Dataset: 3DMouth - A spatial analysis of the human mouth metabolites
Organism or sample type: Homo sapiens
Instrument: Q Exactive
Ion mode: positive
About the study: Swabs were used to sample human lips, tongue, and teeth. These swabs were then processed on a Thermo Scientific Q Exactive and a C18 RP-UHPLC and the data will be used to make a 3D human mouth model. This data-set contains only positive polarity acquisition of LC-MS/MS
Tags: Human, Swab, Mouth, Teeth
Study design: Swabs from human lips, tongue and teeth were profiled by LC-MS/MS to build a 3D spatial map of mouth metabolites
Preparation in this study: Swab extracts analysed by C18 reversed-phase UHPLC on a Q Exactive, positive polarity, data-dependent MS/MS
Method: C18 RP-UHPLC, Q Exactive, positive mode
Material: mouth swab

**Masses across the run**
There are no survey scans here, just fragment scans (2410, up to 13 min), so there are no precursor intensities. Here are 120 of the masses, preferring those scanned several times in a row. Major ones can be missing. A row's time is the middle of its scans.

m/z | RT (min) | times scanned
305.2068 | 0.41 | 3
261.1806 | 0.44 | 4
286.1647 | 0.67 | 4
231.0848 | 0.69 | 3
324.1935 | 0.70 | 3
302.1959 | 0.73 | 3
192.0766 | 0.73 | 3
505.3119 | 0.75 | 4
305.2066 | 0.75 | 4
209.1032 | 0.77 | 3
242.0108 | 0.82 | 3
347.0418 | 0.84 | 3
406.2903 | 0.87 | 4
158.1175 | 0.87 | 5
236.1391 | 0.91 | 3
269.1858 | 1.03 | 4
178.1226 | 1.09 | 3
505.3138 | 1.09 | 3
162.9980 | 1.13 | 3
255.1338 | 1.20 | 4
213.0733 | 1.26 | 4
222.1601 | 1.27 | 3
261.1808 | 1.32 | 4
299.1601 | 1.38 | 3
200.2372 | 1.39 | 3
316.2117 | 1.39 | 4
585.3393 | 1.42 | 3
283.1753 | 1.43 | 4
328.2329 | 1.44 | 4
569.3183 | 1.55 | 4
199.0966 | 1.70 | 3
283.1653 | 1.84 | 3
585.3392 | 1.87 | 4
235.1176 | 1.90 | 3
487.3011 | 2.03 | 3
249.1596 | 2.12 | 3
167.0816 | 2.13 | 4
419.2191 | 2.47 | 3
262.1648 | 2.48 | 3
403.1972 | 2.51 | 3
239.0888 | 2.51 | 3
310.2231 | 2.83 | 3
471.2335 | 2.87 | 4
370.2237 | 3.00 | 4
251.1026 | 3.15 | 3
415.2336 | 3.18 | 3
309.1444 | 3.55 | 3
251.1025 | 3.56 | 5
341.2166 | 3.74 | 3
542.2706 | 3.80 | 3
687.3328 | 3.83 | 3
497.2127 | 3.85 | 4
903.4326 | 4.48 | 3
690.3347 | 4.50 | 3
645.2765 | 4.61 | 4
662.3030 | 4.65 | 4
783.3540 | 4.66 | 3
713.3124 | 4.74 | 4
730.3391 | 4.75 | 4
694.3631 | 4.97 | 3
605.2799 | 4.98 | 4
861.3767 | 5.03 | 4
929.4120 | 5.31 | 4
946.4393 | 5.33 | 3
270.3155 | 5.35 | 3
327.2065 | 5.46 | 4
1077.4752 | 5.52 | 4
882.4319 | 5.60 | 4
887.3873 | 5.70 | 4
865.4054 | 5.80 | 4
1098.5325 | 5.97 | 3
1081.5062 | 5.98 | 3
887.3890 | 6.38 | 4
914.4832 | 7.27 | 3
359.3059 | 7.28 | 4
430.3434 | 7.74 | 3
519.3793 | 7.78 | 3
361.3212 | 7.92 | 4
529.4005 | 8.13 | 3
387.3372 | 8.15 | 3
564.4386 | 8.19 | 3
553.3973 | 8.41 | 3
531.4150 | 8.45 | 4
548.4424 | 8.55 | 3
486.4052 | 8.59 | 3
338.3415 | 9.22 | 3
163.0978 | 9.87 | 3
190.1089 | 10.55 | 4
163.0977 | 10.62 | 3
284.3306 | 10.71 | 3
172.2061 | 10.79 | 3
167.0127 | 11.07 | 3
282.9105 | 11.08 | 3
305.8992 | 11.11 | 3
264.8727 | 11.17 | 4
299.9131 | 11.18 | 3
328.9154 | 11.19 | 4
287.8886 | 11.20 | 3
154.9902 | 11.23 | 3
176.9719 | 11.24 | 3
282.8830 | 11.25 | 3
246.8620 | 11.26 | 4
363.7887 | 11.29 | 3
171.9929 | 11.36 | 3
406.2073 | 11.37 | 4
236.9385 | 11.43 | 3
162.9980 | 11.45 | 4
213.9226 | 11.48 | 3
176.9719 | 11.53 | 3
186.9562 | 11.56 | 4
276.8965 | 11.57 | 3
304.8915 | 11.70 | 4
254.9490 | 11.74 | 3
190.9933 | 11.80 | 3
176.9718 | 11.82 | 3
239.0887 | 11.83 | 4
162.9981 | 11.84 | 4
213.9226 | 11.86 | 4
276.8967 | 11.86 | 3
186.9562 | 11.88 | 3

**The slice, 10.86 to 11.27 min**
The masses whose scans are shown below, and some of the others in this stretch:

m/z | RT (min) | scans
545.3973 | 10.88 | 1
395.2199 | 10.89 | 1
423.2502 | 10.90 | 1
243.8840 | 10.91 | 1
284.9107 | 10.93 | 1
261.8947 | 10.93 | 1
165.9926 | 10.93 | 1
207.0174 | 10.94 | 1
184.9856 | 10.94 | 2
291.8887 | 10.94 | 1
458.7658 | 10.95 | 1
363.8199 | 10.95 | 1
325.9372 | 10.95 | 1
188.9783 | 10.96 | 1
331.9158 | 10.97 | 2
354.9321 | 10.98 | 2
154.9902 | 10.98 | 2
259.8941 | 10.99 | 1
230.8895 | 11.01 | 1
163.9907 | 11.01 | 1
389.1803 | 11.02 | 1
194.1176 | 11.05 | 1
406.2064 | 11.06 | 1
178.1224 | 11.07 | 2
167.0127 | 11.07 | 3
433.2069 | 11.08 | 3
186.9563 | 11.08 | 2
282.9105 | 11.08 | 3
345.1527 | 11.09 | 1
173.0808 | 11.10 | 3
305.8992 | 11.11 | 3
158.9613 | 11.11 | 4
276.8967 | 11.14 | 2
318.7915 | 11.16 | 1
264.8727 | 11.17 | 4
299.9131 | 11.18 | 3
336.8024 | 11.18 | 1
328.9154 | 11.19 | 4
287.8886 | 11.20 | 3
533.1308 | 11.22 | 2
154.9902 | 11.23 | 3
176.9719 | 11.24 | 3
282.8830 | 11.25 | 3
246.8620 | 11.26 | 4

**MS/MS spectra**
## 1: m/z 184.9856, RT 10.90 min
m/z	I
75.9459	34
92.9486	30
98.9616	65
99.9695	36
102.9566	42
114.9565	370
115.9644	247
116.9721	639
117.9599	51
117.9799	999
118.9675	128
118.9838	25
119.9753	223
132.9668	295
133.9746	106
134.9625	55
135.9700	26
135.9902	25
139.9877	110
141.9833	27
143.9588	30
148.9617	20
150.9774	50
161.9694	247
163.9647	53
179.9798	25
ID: Likely inorganic or metal-containing ion. (p = 0.80)

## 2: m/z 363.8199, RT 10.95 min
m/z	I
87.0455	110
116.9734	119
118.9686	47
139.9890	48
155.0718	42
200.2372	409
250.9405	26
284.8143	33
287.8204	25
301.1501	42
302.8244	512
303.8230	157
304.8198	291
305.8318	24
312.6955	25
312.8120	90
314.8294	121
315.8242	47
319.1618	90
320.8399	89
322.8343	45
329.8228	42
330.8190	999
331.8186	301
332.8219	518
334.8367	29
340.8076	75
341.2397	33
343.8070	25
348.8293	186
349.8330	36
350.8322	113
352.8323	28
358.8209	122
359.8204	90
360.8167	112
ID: Likely inorganic or metal-containing ion. (p = 0.80)

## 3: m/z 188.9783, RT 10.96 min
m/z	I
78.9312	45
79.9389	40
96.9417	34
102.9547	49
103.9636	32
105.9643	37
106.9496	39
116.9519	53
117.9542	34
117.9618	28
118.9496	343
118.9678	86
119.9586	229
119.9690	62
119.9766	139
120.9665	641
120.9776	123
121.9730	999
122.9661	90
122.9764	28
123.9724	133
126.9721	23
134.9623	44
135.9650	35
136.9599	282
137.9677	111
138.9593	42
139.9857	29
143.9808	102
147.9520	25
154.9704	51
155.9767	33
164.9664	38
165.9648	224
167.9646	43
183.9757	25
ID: Likely inorganic or metal-containing ion. (p = 0.80)

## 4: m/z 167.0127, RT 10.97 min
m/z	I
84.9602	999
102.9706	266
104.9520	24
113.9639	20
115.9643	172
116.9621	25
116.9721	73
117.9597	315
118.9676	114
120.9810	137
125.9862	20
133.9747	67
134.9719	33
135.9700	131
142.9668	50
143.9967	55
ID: Likely inorganic or metal-containing ion. (p = 0.80)

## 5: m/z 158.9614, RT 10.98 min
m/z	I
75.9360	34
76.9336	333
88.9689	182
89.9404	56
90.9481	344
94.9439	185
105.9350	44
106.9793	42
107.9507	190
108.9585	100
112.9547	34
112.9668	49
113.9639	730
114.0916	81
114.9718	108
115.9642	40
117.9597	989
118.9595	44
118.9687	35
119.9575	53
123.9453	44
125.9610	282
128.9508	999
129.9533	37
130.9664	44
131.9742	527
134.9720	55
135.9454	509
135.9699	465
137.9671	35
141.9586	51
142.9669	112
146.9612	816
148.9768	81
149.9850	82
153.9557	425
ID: Likely salt cluster ion. (p = 0.80)

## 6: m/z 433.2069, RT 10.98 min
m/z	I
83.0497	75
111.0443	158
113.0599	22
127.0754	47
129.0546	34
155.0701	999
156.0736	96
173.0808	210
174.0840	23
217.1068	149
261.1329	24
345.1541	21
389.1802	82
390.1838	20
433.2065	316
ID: Tentatively 1,4,7,14,17,20-hexaoxacyclohexacosane-8,13,21,26-tetrone, O=C1CCCCC(=O)OCCOCCOC(=O)CCCCC(=O)OCCOCCO1 (C20H32O10, [M+H]+). (p = 0.67). Likely class: Carboxylic acids and derivatives.
Assigned peaks:
83.0497 C5H7O+
111.0443 C6H7O2+
127.0754 C7H11O2+
217.1068 C10H17O5+
389.1802 C18H29O9+ (loss of C2H4O)
433.2065 C20H33O10+ precursor
Ranked candidates for C20H32O10 [M+H]+:
0.67 1,4,7,14,17,20-hexaoxacyclohexacosane-8,13,21,26-tetrone, O=C1CCCCC(=O)OCCOCCOC(=O)CCCCC(=O)OCCOCCO1
0.33 other

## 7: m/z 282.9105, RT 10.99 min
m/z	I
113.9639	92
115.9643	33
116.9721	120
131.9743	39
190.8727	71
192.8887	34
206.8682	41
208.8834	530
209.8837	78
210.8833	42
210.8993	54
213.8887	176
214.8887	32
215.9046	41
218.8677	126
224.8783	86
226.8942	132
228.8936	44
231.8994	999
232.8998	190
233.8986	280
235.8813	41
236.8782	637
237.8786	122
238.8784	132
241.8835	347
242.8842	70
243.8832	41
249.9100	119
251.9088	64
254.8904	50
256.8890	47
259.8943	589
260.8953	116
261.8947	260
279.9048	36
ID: Likely inorganic or metal-containing ion. (p = 0.80)

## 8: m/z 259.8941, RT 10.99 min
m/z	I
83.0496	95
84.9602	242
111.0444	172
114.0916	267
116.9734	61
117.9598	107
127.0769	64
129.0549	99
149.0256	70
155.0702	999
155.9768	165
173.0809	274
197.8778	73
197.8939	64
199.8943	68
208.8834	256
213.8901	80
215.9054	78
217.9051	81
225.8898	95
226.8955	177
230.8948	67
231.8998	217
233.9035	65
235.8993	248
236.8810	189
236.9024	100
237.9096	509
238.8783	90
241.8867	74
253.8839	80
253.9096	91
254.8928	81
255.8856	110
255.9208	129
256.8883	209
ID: Likely inorganic or metal-containing ion. (p = 0.80)

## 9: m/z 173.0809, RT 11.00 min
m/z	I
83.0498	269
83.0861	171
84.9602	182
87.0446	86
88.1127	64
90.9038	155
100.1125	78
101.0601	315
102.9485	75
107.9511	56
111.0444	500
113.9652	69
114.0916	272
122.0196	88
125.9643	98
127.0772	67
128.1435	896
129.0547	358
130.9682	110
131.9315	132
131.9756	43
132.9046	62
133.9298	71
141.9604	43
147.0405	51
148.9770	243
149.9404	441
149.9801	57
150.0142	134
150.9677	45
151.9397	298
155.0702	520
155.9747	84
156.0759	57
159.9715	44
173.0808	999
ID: Ion formula C8H13O4+; adduct and structure open. A better scan would help confirm this.

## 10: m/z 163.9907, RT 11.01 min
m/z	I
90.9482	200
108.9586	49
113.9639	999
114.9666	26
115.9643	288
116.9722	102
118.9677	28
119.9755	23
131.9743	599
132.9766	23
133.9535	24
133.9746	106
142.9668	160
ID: Likely inorganic or metal-containing ion. (p = 0.80)

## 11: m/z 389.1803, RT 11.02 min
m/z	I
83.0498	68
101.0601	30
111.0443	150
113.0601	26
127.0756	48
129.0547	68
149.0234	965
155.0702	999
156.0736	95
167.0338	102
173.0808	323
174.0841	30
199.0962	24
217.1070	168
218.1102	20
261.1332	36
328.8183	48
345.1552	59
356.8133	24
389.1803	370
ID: Tentatively 1,4,7,14,17-pentaoxacyclotricosane-8,13,18,23-tetrone, O=C1CCCCC(=O)OCCOC(=O)CCCCC(=O)OCCOCCO1 (C18H28O9, [M+H]+). (p = 0.65).
Assigned peaks:
83.0498 C5H7O+
111.0443 C6H7O2+
127.0756 C7H11O2+
129.0547 C6H9O3+
149.0234 C8H5O3+
167.0338 C8H7O4+
217.1070 C10H17O5+
345.1552 C16H25O8+ (loss of C2H4O)
389.1803 C18H29O9+ precursor
Ranked candidates for C18H28O9 [M+H]+:
0.65 1,4,7,14,17-pentaoxacyclotricosane-8,13,18,23-tetrone, O=C1CCCCC(=O)OCCOC(=O)CCCCC(=O)OCCOCCO1
0.35 other

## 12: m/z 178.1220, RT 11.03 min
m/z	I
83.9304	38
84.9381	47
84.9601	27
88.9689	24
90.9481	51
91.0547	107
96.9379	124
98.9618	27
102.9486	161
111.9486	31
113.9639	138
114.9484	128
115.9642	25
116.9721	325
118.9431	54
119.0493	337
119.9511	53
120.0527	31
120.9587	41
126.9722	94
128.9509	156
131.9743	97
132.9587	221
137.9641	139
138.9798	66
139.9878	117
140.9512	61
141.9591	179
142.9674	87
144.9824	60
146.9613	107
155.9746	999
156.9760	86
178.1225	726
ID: Best ion formula, uncertain: C11H16NO+. A better scan would help confirm this. Much of the strong signal is not assigned to this ion.

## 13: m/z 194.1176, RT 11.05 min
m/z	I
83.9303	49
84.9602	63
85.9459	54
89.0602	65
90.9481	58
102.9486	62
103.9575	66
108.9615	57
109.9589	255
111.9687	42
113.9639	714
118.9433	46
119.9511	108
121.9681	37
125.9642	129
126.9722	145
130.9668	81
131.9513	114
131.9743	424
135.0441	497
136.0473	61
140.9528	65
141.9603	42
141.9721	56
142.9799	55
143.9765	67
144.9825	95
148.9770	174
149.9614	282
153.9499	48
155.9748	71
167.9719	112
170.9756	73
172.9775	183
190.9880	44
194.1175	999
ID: Best ion formula, uncertain: C11H16NO2+. Much of the strong signal is not assigned to this ion.

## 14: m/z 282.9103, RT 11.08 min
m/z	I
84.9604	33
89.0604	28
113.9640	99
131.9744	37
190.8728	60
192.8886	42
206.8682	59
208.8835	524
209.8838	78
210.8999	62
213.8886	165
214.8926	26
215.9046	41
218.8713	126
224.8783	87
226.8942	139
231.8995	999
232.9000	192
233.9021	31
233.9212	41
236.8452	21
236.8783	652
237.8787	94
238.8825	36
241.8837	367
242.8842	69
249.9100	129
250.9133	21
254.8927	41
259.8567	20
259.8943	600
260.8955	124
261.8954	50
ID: Likely inorganic or metal-containing ion. (p = 0.80)

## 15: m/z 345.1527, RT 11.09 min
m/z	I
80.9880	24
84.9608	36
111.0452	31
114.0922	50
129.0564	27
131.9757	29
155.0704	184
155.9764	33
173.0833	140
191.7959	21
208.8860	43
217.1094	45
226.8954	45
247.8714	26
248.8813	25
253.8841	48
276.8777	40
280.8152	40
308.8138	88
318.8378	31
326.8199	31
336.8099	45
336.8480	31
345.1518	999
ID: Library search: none. No confident formula. By mass alone: 114.0922 C6H12NO+, 111.0452 C6H7O2+.

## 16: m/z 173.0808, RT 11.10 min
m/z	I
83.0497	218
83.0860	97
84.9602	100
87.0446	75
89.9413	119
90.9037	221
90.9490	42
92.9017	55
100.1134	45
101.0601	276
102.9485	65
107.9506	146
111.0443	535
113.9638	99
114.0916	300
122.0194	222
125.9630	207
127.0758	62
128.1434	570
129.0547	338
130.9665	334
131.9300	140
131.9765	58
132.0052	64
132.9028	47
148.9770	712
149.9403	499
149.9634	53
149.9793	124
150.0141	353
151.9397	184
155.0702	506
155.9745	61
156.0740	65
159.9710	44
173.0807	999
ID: Ion formula C8H13O4+; adduct and structure open. A better scan would help confirm this. Much of the strong signal is not assigned to this ion.

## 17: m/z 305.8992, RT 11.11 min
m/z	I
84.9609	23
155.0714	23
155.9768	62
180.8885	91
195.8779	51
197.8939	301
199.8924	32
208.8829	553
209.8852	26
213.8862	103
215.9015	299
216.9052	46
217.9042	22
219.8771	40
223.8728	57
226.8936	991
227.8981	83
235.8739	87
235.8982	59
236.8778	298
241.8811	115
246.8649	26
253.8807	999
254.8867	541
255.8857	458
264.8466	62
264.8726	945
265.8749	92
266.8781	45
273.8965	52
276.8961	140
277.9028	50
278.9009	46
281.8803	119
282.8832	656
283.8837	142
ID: Likely inorganic or metal-containing ion. (p = 0.80)

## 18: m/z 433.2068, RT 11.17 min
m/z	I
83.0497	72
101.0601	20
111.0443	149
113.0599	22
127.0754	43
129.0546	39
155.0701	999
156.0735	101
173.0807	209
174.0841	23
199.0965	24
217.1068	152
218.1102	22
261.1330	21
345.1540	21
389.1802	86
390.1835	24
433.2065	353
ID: Tentatively 1,4,7,14,17,20-hexaoxacyclohexacosane-8,13,21,26-tetrone, O=C1CCCCC(=O)OCCOCCOC(=O)CCCCC(=O)OCCOCCO1 (C20H32O10, [M+H]+). (p = 0.67). Likely class: Carboxylic acids and derivatives.
Assigned peaks:
83.0497 C5H7O+
111.0443 C6H7O2+
127.0754 C7H11O2+
217.1068 C10H17O5+
389.1802 C18H29O9+ (loss of C2H4O)
433.2065 C20H33O10+ precursor
Ranked candidates for C20H32O10 [M+H]+:
0.67 1,4,7,14,17,20-hexaoxacyclohexacosane-8,13,21,26-tetrone, O=C1CCCCC(=O)OCCOCCOC(=O)CCCCC(=O)OCCOCCO1
0.33 other

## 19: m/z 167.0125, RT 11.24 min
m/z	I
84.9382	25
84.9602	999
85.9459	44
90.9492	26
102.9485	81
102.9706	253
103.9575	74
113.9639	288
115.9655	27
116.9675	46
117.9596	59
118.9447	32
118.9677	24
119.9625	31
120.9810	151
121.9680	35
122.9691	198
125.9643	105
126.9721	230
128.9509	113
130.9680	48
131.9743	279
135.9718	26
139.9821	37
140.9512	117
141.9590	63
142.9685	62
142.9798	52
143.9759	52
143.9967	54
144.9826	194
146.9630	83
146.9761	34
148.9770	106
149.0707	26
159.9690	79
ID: Likely inorganic or metal-containing ion. (p = 0.80)

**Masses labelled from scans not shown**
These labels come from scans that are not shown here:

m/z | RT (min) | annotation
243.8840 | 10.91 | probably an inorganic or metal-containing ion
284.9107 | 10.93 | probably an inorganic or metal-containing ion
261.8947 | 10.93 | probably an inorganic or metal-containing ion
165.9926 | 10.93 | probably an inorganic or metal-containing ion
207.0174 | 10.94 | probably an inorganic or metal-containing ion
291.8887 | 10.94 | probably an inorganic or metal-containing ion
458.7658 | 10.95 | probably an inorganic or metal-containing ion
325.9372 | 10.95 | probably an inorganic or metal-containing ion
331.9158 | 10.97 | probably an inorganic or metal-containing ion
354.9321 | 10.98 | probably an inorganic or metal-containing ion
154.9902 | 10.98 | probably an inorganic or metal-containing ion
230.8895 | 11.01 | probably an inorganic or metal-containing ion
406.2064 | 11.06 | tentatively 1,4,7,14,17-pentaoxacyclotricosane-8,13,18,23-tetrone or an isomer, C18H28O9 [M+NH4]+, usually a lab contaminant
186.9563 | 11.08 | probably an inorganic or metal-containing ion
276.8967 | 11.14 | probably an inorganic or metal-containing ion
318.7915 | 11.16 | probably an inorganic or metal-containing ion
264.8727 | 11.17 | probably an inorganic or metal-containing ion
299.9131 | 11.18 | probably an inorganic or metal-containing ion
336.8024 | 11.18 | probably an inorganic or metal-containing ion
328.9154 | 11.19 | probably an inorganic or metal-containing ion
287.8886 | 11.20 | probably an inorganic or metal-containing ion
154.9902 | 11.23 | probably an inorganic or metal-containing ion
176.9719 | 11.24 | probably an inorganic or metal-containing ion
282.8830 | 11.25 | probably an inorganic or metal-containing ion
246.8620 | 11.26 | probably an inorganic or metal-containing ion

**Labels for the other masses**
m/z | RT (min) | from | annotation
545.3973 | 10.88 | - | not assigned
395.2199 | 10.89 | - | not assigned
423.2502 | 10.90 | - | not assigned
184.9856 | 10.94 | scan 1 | probably an inorganic or metal-containing ion
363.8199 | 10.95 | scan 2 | probably an inorganic or metal-containing ion
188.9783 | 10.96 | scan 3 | probably an inorganic or metal-containing ion
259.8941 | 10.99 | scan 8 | probably an inorganic or metal-containing ion
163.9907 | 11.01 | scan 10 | probably an inorganic or metal-containing ion
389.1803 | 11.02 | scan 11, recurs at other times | tentatively 1,4,7,14,17-pentaoxacyclotricosane-8,13,18,23-tetrone, C18H28O9 [M+H]+, usually a lab contaminant (perhaps background, or a peak's tail)
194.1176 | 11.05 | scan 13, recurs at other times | tentatively C11H16NO2+ (the spectrum may be mixed) (perhaps background, or a peak's tail)
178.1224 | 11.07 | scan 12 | tentatively C11H16NO+ (the spectrum may be mixed)
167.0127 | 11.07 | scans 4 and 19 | probably an inorganic or metal-containing ion
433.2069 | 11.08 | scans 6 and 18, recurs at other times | tentatively 1,4,7,14,17,20-hexaoxacyclohexacosane-8,13,21,26-tetrone, C20H32O10 [M+H]+, usually a lab contaminant (perhaps background, or a peak's tail)
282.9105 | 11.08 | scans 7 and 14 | probably an inorganic or metal-containing ion
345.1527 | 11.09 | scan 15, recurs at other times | not assigned (perhaps background, or a peak's tail)
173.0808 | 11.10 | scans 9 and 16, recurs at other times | probably C8H13O4+ (perhaps background, or a peak's tail)
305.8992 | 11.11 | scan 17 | probably an inorganic or metal-containing ion
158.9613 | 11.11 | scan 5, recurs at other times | probably a salt cluster ion (perhaps background, or a peak's tail)
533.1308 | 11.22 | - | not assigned